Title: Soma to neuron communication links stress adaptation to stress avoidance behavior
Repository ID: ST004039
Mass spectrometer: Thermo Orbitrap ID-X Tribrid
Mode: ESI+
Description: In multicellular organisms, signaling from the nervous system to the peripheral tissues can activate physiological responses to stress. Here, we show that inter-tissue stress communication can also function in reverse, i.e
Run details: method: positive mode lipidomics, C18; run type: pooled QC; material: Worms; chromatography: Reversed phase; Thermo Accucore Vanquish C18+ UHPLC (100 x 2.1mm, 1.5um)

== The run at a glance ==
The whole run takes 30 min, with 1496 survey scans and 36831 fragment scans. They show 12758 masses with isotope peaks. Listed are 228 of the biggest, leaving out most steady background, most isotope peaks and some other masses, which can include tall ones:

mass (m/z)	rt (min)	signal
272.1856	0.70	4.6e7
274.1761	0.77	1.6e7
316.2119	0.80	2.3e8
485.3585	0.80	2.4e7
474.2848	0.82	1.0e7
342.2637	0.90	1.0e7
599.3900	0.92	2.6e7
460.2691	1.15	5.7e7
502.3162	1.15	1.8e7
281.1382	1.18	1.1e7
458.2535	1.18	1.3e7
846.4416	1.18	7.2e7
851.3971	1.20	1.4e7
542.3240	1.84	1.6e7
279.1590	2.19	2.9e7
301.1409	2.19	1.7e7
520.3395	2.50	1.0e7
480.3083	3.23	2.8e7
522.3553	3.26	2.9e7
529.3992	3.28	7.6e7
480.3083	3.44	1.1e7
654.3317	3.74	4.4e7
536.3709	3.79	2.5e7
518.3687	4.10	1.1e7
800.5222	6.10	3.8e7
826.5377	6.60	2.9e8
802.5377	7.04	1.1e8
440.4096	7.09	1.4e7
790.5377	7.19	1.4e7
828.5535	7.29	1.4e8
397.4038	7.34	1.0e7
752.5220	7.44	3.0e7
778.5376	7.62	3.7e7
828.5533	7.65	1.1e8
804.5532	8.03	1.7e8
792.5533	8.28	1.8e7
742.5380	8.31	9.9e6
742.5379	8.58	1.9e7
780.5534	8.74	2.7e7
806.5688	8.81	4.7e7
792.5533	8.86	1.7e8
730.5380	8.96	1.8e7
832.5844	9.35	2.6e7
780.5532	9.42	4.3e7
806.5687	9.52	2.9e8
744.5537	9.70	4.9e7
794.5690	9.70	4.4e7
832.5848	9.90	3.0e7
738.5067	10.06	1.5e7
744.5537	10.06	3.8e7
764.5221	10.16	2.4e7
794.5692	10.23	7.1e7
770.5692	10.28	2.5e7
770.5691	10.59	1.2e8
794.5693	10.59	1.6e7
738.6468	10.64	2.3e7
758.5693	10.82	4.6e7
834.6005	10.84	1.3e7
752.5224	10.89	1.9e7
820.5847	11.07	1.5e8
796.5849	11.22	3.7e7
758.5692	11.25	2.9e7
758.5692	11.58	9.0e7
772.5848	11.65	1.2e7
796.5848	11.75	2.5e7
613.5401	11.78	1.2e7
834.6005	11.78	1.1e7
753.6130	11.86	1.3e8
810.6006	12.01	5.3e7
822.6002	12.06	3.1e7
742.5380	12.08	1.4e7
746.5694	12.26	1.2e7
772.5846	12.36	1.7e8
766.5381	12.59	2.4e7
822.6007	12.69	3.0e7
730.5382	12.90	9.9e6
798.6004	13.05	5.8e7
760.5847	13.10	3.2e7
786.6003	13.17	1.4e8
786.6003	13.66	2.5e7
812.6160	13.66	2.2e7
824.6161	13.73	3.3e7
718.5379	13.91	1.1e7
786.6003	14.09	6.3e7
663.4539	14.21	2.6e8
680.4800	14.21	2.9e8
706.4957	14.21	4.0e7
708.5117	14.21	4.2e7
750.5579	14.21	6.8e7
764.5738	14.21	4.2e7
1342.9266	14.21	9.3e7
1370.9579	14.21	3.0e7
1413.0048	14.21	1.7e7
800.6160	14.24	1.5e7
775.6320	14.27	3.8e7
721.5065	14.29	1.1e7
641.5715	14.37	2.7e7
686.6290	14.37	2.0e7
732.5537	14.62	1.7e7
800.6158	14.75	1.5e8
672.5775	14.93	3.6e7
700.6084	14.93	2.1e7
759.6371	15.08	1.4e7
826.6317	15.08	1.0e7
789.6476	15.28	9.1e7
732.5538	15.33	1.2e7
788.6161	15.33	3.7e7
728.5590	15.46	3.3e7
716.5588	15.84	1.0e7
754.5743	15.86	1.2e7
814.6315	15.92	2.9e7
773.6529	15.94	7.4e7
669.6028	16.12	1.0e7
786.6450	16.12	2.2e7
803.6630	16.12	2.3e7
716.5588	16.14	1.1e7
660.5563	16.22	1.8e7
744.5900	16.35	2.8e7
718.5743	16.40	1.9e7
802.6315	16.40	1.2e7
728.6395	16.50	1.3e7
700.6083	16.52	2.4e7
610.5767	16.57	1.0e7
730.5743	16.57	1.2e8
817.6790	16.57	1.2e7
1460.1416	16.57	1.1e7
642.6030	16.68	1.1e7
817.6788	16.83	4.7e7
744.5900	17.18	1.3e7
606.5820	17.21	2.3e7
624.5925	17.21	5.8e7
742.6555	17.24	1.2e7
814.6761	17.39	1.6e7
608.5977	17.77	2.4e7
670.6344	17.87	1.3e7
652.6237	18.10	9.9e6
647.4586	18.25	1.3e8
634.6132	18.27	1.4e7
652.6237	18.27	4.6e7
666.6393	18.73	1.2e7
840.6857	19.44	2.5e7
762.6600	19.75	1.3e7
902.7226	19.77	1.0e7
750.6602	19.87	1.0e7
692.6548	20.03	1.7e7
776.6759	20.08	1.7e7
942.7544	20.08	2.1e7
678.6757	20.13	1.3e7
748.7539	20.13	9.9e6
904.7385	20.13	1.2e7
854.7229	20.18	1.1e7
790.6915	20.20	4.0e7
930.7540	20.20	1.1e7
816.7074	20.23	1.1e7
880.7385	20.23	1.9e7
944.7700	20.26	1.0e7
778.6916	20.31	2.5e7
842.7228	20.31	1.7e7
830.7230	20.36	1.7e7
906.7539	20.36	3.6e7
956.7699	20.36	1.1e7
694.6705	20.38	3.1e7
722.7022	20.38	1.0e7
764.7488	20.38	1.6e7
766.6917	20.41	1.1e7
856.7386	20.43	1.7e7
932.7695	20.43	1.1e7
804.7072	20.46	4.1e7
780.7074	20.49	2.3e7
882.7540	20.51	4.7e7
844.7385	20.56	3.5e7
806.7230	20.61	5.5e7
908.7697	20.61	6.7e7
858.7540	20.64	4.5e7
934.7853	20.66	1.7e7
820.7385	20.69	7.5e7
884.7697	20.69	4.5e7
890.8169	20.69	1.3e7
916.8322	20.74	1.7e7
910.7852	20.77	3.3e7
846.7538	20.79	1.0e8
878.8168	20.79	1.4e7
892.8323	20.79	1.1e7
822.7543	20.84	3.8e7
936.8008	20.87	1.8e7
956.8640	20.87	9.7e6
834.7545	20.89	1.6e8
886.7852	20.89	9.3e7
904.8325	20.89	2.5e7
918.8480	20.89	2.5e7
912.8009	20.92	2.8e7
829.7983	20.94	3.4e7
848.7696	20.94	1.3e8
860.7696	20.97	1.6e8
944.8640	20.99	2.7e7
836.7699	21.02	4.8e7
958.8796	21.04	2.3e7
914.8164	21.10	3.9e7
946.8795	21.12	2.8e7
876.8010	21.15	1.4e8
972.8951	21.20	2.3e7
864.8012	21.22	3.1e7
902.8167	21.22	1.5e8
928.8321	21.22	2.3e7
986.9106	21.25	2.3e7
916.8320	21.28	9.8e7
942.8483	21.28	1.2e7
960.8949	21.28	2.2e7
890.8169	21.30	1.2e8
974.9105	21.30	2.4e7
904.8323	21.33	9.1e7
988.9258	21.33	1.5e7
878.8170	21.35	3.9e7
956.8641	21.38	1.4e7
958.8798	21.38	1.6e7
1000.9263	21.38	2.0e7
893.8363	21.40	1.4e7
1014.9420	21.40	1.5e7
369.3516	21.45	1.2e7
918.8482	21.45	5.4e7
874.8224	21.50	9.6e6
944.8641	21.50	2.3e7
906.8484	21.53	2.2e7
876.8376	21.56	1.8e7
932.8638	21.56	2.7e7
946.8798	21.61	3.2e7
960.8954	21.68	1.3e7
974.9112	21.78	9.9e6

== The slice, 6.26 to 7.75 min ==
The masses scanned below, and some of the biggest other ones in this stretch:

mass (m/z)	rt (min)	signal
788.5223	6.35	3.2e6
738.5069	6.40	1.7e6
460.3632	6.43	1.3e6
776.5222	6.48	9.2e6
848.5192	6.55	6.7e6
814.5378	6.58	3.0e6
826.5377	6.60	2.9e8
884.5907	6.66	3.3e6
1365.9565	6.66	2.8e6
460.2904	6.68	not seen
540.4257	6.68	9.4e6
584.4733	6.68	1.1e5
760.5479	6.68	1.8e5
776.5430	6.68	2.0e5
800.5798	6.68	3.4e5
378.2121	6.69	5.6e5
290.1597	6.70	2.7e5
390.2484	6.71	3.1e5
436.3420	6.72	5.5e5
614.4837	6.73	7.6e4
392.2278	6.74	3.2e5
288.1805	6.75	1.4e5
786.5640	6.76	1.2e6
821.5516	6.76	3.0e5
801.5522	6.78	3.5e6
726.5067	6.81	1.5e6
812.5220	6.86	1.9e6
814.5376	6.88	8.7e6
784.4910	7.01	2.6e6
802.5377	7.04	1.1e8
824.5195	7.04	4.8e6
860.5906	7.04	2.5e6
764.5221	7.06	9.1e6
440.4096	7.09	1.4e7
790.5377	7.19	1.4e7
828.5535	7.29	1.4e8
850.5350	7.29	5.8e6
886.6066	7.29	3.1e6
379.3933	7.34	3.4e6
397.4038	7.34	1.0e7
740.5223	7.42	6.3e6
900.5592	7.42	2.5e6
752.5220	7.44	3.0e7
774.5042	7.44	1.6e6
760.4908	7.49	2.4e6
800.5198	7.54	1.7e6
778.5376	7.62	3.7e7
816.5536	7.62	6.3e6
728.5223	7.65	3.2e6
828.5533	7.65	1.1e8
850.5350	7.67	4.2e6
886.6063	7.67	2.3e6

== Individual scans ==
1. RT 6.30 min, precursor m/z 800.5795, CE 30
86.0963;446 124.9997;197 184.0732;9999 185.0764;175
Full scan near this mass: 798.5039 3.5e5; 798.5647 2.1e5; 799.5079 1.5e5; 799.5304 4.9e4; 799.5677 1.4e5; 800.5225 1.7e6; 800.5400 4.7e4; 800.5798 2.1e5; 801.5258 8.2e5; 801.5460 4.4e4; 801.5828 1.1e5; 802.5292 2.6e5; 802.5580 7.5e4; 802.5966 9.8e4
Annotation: Best ion formula, uncertain: C44H83NO9P+. Likely class: Glycerophospholipids. The spectrum may be mixed.
Peaks: 86.0963 = C5H12N+; 184.0732 = C5H15NO4P+

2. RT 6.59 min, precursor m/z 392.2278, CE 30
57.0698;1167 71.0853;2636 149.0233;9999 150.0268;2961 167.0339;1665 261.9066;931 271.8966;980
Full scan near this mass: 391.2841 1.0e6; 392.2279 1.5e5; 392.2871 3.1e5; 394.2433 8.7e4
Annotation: Best ion formula, uncertain: C18H34NO8+. This ion alone may not settle the call. The spectrum may be mixed.
Peaks: 57.0698 = C4H9+; 71.0853 = C5H11+; 149.0233 = C8H5O3+; 167.0339 = C8H7O4+

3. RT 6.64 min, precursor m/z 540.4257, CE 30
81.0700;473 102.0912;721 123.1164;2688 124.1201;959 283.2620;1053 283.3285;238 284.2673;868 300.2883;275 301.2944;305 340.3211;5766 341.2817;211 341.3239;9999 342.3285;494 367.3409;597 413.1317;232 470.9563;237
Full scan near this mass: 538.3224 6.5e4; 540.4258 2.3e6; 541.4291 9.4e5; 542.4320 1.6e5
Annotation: C31H58NO6+; most likely C31H57NO6 as [M+H]+. No structure assigned.

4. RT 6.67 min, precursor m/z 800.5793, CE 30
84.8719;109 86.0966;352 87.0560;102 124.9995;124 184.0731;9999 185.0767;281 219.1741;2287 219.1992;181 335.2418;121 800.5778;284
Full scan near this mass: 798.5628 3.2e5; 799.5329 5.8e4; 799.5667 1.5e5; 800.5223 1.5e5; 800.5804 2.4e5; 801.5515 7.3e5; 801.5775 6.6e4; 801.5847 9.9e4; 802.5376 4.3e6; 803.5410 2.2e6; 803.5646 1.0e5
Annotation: Probably PC 36:3;O, C44H82NO9P, as [M+H]+.
Peaks: 184.0731 = C5H15NO4P+; 219.1741 = C15H23O+; 800.5778 = precursor

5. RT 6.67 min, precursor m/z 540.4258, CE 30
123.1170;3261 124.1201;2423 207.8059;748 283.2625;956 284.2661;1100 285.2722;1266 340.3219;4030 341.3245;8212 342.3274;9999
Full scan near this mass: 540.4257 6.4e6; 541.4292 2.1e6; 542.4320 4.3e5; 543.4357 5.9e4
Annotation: Ion formula C31H58NO6+; adduct and structure open. A better scan would help confirm this.

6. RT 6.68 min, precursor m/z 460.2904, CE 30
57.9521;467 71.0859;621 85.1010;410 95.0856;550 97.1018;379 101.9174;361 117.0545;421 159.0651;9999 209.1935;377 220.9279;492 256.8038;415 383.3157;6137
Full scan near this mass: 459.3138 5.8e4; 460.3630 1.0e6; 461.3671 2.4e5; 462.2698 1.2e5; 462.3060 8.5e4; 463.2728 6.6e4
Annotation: By mass alone: 159.0651 C7H11O4+, 95.0856 C7H11+, 71.0859 C5H11+. No formula scored well. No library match.

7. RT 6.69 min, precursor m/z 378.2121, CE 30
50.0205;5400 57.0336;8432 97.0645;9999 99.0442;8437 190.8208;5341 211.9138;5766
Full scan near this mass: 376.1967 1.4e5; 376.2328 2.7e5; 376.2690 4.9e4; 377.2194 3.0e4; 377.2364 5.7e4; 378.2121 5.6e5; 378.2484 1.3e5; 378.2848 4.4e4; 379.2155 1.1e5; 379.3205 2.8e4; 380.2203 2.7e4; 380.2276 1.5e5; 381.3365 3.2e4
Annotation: C17H32NO8+; most likely C17H28O8 as [M+NH4]+. No structure assigned. A better scan would help confirm this.
Candidates for C17H28O8 [M+NH4]+, with the chance of each: C(OCC(COCC1CO1)(COCC1CO1)COCC1CO1)C1CO1 0.34; CCC(=O)OCC(COC(=O)CC)(COC(=O)CC)COC(=O)CC 0.05; other 0.61
Peaks: 57.0336 = C3H5O+; 97.0645 = C6H9O+; 99.0442 = C5H7O2+

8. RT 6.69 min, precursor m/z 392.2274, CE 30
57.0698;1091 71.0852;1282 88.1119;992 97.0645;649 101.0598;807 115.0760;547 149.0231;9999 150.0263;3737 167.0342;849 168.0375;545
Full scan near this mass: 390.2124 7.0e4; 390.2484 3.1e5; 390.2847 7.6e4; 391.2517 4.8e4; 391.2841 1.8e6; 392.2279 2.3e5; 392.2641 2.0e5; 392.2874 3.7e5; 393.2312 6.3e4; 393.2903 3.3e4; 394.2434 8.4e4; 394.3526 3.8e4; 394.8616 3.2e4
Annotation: Best ion formula, uncertain: C18H34NO8+. The call may need more than this one scan. The spectrum may be mixed.
Peaks: 57.0698 = C4H9+; 71.0852 = C5H11+; 97.0645 = C6H9O+; 101.0598 = C5H9O2+; 115.0760 = C6H11O2+; 149.0231 = C8H5O3+; 167.0342 = C8H7O4+

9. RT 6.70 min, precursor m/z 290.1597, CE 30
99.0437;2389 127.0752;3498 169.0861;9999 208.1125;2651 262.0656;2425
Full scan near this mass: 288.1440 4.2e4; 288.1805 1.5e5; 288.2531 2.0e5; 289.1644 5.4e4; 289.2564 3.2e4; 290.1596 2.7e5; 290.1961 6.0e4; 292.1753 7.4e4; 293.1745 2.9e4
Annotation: C13H24NO6+; most likely C13H20O6 as [M+NH4]+. No structure assigned. A better scan would help confirm this.
Peaks: 99.0437 = C5H7O2+; 127.0752 = C7H11O2+; 169.0861 = C9H13O3+

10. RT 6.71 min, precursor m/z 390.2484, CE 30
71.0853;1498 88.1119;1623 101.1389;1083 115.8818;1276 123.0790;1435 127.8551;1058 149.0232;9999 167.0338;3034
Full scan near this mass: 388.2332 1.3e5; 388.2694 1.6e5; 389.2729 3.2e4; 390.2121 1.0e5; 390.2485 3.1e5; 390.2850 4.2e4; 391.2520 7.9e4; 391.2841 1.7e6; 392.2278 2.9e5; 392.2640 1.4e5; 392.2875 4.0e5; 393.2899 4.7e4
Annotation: By mass alone: 88.1119 C5H14N+, 71.0853 C5H11+. No formula scored well. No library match.

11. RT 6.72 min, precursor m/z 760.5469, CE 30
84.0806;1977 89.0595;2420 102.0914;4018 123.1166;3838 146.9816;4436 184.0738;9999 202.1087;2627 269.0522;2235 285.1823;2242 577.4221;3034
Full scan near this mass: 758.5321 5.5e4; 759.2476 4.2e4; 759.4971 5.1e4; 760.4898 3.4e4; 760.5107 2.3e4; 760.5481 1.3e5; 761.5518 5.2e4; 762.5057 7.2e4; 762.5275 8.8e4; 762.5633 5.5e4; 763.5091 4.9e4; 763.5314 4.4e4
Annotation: Tentatively the lipid PE 36:2;O (C41H78NO9P, [M+H]+).
Peaks: 84.0806 = C5H10N+; 102.0914 = C5H12NO+; 123.1166 = C9H15+; 184.0738 = C5H15NO4P+; 285.1823 = C12H30O5P+; 577.4221 = C31H62O7P+

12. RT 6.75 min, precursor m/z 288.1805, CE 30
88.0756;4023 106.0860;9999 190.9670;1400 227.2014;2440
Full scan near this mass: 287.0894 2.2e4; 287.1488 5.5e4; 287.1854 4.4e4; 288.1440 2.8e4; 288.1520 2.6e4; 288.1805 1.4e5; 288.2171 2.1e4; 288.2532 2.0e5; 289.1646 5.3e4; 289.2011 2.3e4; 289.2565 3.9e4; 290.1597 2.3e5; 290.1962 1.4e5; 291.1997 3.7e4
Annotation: Ion formula C14H26NO5+; adduct and structure open. A better scan would help confirm this. The spectrum may be mixed.
Peaks: 88.0756 = C4H10NO+; 106.0860 = C4H12NO2+

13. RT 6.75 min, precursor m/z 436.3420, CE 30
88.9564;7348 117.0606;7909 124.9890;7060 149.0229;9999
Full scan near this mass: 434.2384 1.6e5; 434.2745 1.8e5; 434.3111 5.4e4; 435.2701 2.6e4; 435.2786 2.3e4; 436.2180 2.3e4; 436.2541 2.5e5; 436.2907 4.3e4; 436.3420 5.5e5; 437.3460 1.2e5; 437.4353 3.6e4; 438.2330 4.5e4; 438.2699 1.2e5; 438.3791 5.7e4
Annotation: Best ion formula, uncertain: C26H46NO4+. Some main peaks are unassigned, so the spectrum may be mixed.

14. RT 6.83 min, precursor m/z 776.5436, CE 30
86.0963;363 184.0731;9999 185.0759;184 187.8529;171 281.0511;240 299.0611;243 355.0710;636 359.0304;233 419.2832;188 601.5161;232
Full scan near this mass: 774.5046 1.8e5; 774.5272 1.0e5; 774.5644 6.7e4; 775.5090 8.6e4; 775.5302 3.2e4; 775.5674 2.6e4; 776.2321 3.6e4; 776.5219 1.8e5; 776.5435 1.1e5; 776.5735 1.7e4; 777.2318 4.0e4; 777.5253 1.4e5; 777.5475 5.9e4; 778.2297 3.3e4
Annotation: Tentatively the lipid PS 35:1 (C41H78NO10P, [M+H]+). The spectrum may be mixed.
Peaks: 184.0731 = C5H15NO4P+

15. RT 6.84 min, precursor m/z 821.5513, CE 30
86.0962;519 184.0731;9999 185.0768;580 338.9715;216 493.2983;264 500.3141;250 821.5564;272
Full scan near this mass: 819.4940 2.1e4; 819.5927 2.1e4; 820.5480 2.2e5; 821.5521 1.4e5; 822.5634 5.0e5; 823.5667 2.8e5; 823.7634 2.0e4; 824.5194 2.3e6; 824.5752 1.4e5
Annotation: Tentatively the lipid PC 38:7;O (C46H78NO9P, [M+H]+). The selected precursor is its M+1 isotope peak.

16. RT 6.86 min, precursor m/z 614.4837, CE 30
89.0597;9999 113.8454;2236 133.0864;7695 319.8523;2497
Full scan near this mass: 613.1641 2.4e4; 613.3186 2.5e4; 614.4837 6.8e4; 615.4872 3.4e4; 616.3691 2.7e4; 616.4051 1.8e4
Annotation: C31H68NO10+; most likely C31H64O10 as [M+NH4]+. No structure assigned.
Candidates for C31H64O10 [M+NH4]+, with the chance of each: CCCCCCCCCCCCCOCCOCCOCCOCCOCCOCCOCCOCCOCCO 0.26; other 0.74
Peaks: 89.0597 = C4H9O2+; 133.0864 = C6H13O3+

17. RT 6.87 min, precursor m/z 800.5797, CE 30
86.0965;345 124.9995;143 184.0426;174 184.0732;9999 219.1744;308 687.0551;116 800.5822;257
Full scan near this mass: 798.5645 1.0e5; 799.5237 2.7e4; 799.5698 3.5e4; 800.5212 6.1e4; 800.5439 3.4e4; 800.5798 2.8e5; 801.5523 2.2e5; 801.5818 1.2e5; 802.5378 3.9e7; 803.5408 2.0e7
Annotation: Tentatively the lipid PC 36:3;O (C44H82NO9P, [M+H]+).
Peaks: 184.0732 = C5H15NO4P+; 800.5822 = precursor

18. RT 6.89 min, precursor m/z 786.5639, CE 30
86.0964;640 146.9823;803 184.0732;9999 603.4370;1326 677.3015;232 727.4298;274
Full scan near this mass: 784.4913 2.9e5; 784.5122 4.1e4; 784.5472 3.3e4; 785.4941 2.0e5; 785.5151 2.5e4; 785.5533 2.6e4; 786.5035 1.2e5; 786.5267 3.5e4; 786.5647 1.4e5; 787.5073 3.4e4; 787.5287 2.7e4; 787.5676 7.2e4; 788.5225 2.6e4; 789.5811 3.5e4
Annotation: Best ion formula, uncertain: C43H81NO9P+. The spectrum may be mixed.
Peaks: 86.0964 = C5H12N+; 184.0732 = C5H15NO4P+; 603.4370 = C33H64O7P+

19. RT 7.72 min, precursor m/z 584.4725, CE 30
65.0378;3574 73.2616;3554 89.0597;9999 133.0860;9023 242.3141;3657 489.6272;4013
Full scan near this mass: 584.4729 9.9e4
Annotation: C30H66NO9+; most likely C30H62O9 as [M+NH4]+. No structure assigned.
Candidates for C30H62O9 [M+NH4]+, with the chance of each: CCCCCCCCCCCCCCOCCOCCOCCOCCOCCOCCOCCOCCO 0.26; other 0.74
Peaks: 65.0378 = C5H5+; 89.0597 = C4H9O2+; 133.0860 = C6H13O3+

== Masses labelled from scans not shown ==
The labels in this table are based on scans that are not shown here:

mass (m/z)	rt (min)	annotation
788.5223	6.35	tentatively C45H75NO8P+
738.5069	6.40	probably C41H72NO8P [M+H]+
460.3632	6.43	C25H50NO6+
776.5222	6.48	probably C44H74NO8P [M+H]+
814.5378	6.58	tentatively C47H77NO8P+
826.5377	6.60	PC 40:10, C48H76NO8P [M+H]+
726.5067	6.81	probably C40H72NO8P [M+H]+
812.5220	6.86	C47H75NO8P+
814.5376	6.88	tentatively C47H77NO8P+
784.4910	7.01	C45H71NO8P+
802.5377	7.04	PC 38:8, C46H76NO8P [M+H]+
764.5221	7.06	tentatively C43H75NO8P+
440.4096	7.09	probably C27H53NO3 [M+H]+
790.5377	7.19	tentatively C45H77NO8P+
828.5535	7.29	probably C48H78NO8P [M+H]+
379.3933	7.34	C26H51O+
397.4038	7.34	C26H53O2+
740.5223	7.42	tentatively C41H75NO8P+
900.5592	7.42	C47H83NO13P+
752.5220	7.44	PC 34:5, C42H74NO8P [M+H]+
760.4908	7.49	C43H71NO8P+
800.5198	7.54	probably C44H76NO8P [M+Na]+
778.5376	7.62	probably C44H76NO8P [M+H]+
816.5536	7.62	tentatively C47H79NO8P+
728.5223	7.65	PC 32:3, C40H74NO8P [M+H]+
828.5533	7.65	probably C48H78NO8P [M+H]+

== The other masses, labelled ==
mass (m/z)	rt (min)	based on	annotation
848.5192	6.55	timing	probably [M+Na]+ of the molecule that gives 826.5377 (PC 40:10)
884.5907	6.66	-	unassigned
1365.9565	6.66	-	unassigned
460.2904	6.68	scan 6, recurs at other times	unassigned (perhaps background, or a peak's tail)
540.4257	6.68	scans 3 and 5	probably C31H57NO6 [M+H]+
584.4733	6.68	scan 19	probably C30H62O9 [M+NH4]+
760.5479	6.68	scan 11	tentatively PE 36:2;O, C41H78NO9P [M+H]+
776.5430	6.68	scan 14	tentatively PS 35:1, C41H78NO10P [M+H]+ (the spectrum may be mixed)
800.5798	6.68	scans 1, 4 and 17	likely PC 36:3;O, C44H82NO9P [M+H]+
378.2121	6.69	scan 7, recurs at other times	probably C17H28O8 [M+NH4]+ (perhaps background, or a peak's tail)
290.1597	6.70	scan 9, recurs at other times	probably C13H20O6 [M+NH4]+ (perhaps background, or a peak's tail)
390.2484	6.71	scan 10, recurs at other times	unassigned (perhaps background, or a peak's tail)
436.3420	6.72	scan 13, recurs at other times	tentatively C26H46NO4+ (the spectrum may be mixed) (perhaps background, or a peak's tail)
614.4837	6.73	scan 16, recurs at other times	probably C31H64O10 [M+NH4]+ (perhaps background, or a peak's tail)
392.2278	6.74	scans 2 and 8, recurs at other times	tentatively C18H34NO8+ (the spectrum may be mixed) (perhaps background, or a peak's tail)
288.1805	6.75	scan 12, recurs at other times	probably C14H26NO5+ (the spectrum may be mixed) (perhaps background, or a peak's tail)
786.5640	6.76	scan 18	tentatively C43H81NO9P+ (the spectrum may be mixed)
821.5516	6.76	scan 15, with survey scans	probably an isotope peak of 820.5484
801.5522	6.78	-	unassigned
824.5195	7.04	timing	probably [M+Na]+ of the molecule that gives 802.5377 (PC 38:8)
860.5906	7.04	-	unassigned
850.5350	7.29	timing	probably [M+Na]+ of the molecule that gives 828.5535 (C48H78NO8P)
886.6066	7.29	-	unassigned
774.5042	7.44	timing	probably [M+Na]+ of the molecule that gives 752.5220 (PC 34:5)
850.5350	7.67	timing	probably [M+Na]+ of the molecule that gives 828.5533 (C48H78NO8P)
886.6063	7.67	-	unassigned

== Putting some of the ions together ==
- At 6.60 min, 2 masses probably come from one molecule, PC 40:10 (C48H76NO8P): 826.5377 [M+H]+ and 848.5192 [M+Na]+.
- At 7.04 min, 2 masses probably come from one molecule, PC 38:8 (C46H76NO8P): 802.5377 [M+H]+ and 824.5195 [M+Na]+.
- At 7.29 min, 2 masses probably come from one molecule, C48H78NO8P: 828.5535 [M+H]+ and 850.5350 [M+Na]+.
- At 7.44 min, 2 masses probably come from one molecule, PC 34:5 (C42H74NO8P): 752.5220 [M+H]+ and 774.5042 [M+Na]+.
- At 7.65 min, 2 masses probably come from one molecule, C48H78NO8P: 828.5533 [M+H]+ and 850.5350 [M+Na]+.